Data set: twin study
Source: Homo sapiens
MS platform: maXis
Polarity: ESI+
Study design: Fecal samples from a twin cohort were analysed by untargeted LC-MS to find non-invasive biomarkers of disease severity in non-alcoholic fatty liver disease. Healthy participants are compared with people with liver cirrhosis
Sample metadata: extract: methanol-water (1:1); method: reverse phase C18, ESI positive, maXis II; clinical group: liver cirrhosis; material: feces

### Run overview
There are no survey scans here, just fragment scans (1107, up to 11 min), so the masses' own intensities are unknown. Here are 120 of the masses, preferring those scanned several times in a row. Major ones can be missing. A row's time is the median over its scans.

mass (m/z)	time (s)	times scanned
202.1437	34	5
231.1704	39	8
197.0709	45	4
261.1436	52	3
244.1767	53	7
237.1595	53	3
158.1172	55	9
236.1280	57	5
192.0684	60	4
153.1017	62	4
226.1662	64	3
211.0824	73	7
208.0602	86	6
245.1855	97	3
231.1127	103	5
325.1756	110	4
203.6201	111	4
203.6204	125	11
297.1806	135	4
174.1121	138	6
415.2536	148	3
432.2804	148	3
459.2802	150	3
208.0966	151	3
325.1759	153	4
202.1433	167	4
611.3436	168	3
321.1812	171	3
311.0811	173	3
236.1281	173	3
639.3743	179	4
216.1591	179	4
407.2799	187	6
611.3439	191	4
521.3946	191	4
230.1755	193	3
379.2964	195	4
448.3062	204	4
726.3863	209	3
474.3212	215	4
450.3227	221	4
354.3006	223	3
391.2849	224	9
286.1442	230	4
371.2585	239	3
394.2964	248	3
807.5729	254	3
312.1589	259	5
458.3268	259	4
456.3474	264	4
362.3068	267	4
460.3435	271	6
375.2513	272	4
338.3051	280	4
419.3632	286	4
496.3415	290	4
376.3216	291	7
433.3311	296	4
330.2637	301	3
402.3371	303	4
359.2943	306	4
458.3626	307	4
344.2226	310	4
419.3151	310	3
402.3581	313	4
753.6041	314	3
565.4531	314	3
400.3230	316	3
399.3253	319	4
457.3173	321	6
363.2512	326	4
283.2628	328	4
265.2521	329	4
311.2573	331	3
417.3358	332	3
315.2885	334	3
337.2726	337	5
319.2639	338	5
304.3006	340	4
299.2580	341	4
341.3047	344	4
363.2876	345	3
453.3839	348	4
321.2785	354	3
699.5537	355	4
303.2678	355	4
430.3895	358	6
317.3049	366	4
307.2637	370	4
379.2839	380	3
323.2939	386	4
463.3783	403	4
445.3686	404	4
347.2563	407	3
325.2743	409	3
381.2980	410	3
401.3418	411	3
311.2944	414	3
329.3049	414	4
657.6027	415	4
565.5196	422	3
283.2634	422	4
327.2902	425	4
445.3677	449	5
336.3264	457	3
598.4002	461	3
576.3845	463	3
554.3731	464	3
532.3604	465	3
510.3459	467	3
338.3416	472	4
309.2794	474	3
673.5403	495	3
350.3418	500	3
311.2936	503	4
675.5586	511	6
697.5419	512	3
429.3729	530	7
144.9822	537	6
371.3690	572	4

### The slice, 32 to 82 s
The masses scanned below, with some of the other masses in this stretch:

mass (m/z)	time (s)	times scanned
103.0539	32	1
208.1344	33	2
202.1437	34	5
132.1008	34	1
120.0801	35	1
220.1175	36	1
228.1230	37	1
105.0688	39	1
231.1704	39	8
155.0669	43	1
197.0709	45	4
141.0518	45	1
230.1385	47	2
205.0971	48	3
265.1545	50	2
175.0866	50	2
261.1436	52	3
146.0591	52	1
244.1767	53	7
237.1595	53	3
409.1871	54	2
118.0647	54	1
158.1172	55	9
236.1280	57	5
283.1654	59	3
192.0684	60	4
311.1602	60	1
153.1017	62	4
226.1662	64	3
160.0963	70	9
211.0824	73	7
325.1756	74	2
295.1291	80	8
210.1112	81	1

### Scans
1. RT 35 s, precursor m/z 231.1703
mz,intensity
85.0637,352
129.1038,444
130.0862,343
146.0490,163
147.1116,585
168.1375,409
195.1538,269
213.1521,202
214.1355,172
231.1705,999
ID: C11H23N2O3+; most likely C11H22N2O3 as [M+H]+. No structure assigned.

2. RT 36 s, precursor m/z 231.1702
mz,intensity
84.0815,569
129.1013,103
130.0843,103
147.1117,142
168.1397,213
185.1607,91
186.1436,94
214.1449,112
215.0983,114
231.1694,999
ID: C11H23N2O3+; most likely C11H22N2O3 as [M+H]+. No structure assigned.

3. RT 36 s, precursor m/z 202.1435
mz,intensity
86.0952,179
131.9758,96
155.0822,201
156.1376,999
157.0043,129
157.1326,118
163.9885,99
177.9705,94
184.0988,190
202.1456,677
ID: Mass differences fit CH2O2 to 156.1376. Fragments with one fitting formula: 86.0952 C5H12N+. Candidate ion formulas, none certain: C10H20NO3+, score 0.20.

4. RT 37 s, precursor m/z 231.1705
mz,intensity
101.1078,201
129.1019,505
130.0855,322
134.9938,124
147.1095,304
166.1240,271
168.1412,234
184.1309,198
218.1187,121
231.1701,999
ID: C11H23N2O3+; most likely C11H22N2O3 as [M+H]+. No structure assigned.

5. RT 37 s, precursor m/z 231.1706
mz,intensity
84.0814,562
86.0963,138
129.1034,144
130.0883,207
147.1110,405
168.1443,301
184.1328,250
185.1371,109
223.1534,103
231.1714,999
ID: Fragments with one fitting formula: 86.0963 C5H12N+.

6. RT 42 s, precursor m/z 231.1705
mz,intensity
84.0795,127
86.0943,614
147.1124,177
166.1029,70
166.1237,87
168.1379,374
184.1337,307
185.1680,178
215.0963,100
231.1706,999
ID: Tentative composition C11H23N2O3+.

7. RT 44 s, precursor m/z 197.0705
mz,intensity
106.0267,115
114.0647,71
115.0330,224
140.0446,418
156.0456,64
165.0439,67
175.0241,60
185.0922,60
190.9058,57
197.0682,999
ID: Mass differences fit CH4O to 165.0439.

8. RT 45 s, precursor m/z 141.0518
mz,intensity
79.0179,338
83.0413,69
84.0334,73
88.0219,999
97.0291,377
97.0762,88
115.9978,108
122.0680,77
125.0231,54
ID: Not annotated.

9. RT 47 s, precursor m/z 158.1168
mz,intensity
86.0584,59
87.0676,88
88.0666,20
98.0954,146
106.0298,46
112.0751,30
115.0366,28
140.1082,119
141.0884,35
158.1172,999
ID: Composition C8H16NO2+; not identified further. This scan alone may not settle the call.

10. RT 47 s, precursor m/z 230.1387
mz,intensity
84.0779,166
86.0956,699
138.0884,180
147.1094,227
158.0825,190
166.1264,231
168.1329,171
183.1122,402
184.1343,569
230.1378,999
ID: Tentative composition C11H20NO4+.

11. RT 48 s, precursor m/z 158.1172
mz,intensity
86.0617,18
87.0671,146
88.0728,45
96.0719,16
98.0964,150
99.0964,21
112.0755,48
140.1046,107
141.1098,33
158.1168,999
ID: C8H16NO2+; most likely C8H15NO2 as [M+H]+. No structure assigned. This scan alone may not settle the call.
Peak assignments:
98.0964 = C6H12N+ (loss of C2H4O2)
112.0755 = C6H10NO+ (loss of C2H6O)
158.1168 = C8H16NO2+ precursor

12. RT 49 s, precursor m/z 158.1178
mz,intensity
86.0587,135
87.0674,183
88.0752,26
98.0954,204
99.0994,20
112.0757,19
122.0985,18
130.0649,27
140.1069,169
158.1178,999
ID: C8H16NO2+; most likely C8H15NO2 as [M+H]+. No structure assigned.
Peak assignments:
86.0587 = C4H8NO+ (loss of C4H8O)
88.0752 = C4H10NO+ (loss of C4H6O)
98.0954 = C6H12N+ (loss of C2H4O2)
112.0757 = C6H10NO+ (loss of C2H6O)
140.1069 = C8H14NO+ (loss of H2O)
158.1178 = C8H16NO2+ precursor

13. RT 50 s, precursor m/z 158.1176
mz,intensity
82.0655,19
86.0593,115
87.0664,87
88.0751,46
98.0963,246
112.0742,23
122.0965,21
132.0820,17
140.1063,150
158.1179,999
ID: C8H16NO2+; most likely C8H15NO2 as [M+H]+. No structure assigned.
Peak assignments:
82.0655 = C5H8N+ (loss of C3H8O2)
86.0593 = C4H8NO+ (loss of C4H8O)
88.0751 = C4H10NO+ (loss of C4H6O)
98.0963 = C6H12N+ (loss of C2H4O2)
112.0742 = C6H10NO+ (loss of C2H6O)
122.0965 = C8H12N+ (loss of 2 H2O)
140.1063 = C8H14NO+ (loss of H2O)
158.1179 = C8H16NO2+ precursor

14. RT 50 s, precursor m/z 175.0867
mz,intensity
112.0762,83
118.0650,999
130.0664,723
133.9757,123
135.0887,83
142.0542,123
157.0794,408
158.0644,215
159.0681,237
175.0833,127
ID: Composition C10H11N2O+; not identified further. This scan alone may not settle the call.

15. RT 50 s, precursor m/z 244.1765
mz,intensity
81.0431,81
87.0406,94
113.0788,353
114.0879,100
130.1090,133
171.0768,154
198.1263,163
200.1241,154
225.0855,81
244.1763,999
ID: Unknown.

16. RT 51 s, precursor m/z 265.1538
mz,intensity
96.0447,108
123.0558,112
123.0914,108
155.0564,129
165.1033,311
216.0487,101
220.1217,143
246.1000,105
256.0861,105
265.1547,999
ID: Tentative composition C14H21N2O3+. This scan alone may not settle the call.

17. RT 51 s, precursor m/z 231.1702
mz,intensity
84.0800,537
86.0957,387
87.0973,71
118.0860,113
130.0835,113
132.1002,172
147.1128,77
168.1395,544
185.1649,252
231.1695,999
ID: C11H23N2O3+; most likely C11H22N2O3 as [M+H]+. No structure assigned.
Peak assignments:
84.0800 = C5H10N+
86.0957 = C5H12N+
118.0860 = C5H12NO2+
147.1128 = C6H15N2O2+ (loss of C5H8O)
185.1649 = C10H21N2O+ (loss of CH2O2)
231.1695 = C11H23N2O3+ precursor

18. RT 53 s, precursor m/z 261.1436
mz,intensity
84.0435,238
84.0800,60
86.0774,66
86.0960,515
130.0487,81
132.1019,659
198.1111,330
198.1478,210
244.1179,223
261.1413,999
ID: [M+H]+ of C11H20N2O5. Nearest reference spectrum gamma-Glutamylleucine, CC(C)CC(NC(=O)CCC(N)C(=O)O)C(=O)O; the fit is partial, so an isomer is as likely.
Peak assignments:
84.0435 = C4H6NO+
86.0960 = C5H12N+
130.0487 = C5H8NO3+
132.1019 = C6H14NO2+
198.1111 = C10H16NO3+ (loss of CH5NO2)
244.1179 = C11H18NO5+ (loss of NH3)
261.1413 = C11H21N2O5+ precursor

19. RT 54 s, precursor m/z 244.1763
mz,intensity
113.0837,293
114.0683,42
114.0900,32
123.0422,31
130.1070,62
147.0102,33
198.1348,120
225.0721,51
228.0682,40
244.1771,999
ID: Mass differences fit C2H6O to 198.1348.

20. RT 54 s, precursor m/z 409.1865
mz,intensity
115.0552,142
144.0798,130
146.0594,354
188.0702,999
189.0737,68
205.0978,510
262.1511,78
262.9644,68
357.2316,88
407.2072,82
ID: Composition C22H25N4O4+; not identified further.
Peak assignments:
144.0798 = C10H10N+
146.0594 = C9H8NO+
188.0702 = C11H10NO2+

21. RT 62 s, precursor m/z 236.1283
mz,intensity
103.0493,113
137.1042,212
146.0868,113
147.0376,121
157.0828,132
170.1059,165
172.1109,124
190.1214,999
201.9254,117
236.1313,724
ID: Mass differences fit CH2O2 to 190.1214, CH2O2 + H2O to 172.1109. Candidate ion formulas, none certain: C13H18NO3+, score 0.70. If right, neutral C13H17NO3, [M+H]+. Assuming C13H18NO3+: fragment formulas: 190.1214 C12H16NO+, 172.1109 C12H14N+.

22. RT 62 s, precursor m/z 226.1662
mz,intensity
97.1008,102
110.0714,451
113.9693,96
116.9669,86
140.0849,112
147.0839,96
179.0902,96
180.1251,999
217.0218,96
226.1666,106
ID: Unassigned.

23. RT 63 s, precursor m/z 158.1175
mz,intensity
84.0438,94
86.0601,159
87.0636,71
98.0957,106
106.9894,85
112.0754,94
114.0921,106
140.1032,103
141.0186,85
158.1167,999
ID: Composition C8H16NO2+; not identified further.

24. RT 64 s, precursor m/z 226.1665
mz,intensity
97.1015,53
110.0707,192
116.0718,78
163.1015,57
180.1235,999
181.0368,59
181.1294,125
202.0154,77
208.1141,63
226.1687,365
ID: Mass differences fit C2H6O to 180.1235. Fragments with one fitting formula: 110.0707 C5H8N3+.

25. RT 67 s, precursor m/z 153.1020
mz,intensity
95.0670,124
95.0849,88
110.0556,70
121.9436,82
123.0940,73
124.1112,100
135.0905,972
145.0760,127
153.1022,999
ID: C8H13N2O+; most likely C8H12N2O as [M+H]+. No structure assigned.
Possible structures for C8H12N2O [M+H]+ (probability):
3,3a,4,5,6,7-hexahydro-2H-cyclohepta[c]pyrazol-8-one, O=C1CCCCC2CNN=C12 0.18
CCc1ncc(CO)nc1C (in silico) 0.06
CCc1nc(CO)cnc1C (in silico) 0.04
something else 0.72
Peak assignments:
95.0849 = C7H11+ (loss of CH2N2O)
135.0905 = C8H11N2+ (loss of H2O)
153.1022 = C8H13N2O+ precursor

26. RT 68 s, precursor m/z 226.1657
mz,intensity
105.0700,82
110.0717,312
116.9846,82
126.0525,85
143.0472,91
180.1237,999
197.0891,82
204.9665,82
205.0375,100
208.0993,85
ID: Mass differences fit C2H6O to 180.1237.

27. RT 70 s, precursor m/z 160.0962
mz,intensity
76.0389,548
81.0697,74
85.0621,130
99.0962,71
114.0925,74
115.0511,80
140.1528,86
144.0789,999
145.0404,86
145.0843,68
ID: Tentative composition C7H14NO3+. This scan alone may not settle the call.

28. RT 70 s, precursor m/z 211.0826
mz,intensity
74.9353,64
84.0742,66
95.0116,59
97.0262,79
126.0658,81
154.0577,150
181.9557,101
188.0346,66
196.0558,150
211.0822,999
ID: Tentative composition C8H11N4O3+.

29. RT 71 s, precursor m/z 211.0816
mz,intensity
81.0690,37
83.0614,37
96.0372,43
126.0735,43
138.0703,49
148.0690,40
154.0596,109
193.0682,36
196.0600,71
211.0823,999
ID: Tentatively 1,3,7-trimethyluric acid, Cn1c(=O)c2c(nc(O)n2C)n(C)c1=O or a related isomer (C8H10N4O3, [M+H]+).

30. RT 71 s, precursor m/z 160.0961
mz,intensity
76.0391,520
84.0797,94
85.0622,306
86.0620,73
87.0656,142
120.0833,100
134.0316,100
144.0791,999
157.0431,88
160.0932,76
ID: Composition C7H14NO3+; not identified further. This scan alone may not settle the call.

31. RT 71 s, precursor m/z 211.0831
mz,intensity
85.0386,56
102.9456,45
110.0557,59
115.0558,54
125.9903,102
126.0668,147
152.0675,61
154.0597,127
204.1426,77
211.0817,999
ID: Tentatively 1,3,7-trimethyluric acid, Cn1c(=O)c2c(nc(O)n2C)n(C)c1=O or a related isomer (C8H10N4O3, [M+H]+).

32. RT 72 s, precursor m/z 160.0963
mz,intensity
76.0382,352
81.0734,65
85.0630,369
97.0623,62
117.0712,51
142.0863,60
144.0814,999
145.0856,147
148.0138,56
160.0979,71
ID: C7H14NO3+; most likely C7H13NO3 as [M+H]+. No structure assigned. Much of the strong signal is not assigned to this ion.

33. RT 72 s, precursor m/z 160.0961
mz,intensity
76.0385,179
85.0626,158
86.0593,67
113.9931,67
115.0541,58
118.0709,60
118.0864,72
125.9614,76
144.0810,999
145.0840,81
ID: Composition C7H14NO3+; not identified further. This scan alone may not settle the call. Much of the strong signal is not assigned to this ion.

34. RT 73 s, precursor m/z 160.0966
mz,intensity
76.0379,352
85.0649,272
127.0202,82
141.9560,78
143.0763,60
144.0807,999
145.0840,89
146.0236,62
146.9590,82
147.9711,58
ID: Tentative composition C7H14NO3+. Much of the strong signal is not assigned to this ion.

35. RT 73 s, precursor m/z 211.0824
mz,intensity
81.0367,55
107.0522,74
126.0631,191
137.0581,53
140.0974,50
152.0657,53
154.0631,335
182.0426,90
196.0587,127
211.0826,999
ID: Composition C8H11N4O3+; not identified further.

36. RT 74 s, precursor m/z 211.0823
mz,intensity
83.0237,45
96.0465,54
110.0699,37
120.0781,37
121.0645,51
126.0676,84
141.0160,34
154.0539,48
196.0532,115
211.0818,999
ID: Tentative composition C8H11N4O3+.

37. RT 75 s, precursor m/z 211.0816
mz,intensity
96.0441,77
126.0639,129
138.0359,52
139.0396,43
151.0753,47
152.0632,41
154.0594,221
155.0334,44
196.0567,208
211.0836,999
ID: Fragments with one fitting formula: 96.0441 C5H6NO+.

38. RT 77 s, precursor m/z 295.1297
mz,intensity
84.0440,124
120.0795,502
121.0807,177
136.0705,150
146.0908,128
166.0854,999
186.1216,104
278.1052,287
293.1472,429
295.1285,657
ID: [M+H]+ of C14H18N2O5; best candidate, uncertain: Glutamylphenylalanine, NC(CCC(=O)NC(Cc1ccccc1)C(=O)O)C(=O)O.
Possible structures for C14H18N2O5 [M+H]+ (probability):
Glutamylphenylalanine, NC(CCC(=O)NC(Cc1ccccc1)C(=O)O)C(=O)O 0.56
4-amino-4-[(1-carboxy-2-phenylethyl)carbamoyl]butanoic acid, NC(CCC(=O)O)C(=O)NC(Cc1ccccc1)C(=O)O 0.04
something else 0.40
Peak assignments:
84.0440 = C4H6NO+
120.0795 = C8H10N+
166.0854 = C9H12NO2+
295.1285 = C14H19N2O5+ precursor

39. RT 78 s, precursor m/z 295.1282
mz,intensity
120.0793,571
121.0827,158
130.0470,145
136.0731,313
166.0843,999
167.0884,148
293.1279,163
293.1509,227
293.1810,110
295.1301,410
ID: Composition C14H19N2O5+; not identified further.

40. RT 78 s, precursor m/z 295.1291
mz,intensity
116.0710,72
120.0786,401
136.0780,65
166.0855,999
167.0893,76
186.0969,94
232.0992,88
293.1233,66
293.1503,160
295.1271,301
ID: [M+H]+ of C14H18N2O5; best candidate, uncertain: Glutamylphenylalanine, NC(CCC(=O)NC(Cc1ccccc1)C(=O)O)C(=O)O. Class: Carboxylic acids and derivatives.
Possible structures for C14H18N2O5 [M+H]+ (probability):
Glutamylphenylalanine, NC(CCC(=O)NC(Cc1ccccc1)C(=O)O)C(=O)O 0.56
CC(=O)NC(CO)C(=O)NC(Cc1ccccc1)C(=O)O 0.04
4-amino-4-[(1-carboxy-2-phenylethyl)carbamoyl]butanoic acid, NC(CCC(=O)O)C(=O)NC(Cc1ccccc1)C(=O)O 0.04
something else 0.36
Peak assignments:
116.0710 = C5H10NO2+
166.0855 = C9H12NO2+
295.1271 = C14H19N2O5+ precursor

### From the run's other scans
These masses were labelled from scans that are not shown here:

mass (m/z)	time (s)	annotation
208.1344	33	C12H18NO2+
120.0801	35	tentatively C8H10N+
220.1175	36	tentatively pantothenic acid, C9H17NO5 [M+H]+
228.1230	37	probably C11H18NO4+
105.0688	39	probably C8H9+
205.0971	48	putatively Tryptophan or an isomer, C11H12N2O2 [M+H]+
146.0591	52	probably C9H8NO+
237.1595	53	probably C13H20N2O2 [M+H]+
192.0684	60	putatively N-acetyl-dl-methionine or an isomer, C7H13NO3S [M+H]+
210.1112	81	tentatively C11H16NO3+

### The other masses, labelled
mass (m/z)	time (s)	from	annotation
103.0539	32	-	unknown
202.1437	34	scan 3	unknown
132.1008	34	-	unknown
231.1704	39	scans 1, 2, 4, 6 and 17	probably C11H22N2O3 [M+H]+
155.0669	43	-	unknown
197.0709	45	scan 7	unknown
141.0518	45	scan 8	unknown
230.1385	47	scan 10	tentatively C11H20NO4+
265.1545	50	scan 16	tentatively C14H21N2O3+
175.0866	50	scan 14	probably C10H11N2O+
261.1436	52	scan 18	tentatively gamma-Glutamylleucine or an isomer, C11H20N2O5 [M+H]+
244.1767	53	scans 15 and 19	unknown
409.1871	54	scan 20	C22H25N4O4+
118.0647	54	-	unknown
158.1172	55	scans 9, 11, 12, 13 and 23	probably C8H15NO2 [M+H]+
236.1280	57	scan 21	unknown
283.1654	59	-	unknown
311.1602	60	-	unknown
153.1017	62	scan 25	probably C8H12N2O [M+H]+
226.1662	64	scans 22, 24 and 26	unknown
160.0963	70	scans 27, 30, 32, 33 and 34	probably C7H13NO3 [M+H]+ (the spectrum may be mixed)
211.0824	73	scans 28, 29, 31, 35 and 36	tentatively 1,3,7-trimethyluric acid or an isomer, C8H10N4O3 [M+H]+
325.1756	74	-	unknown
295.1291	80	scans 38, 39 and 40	tentatively Glutamylphenylalanine, C14H18N2O5 [M+H]+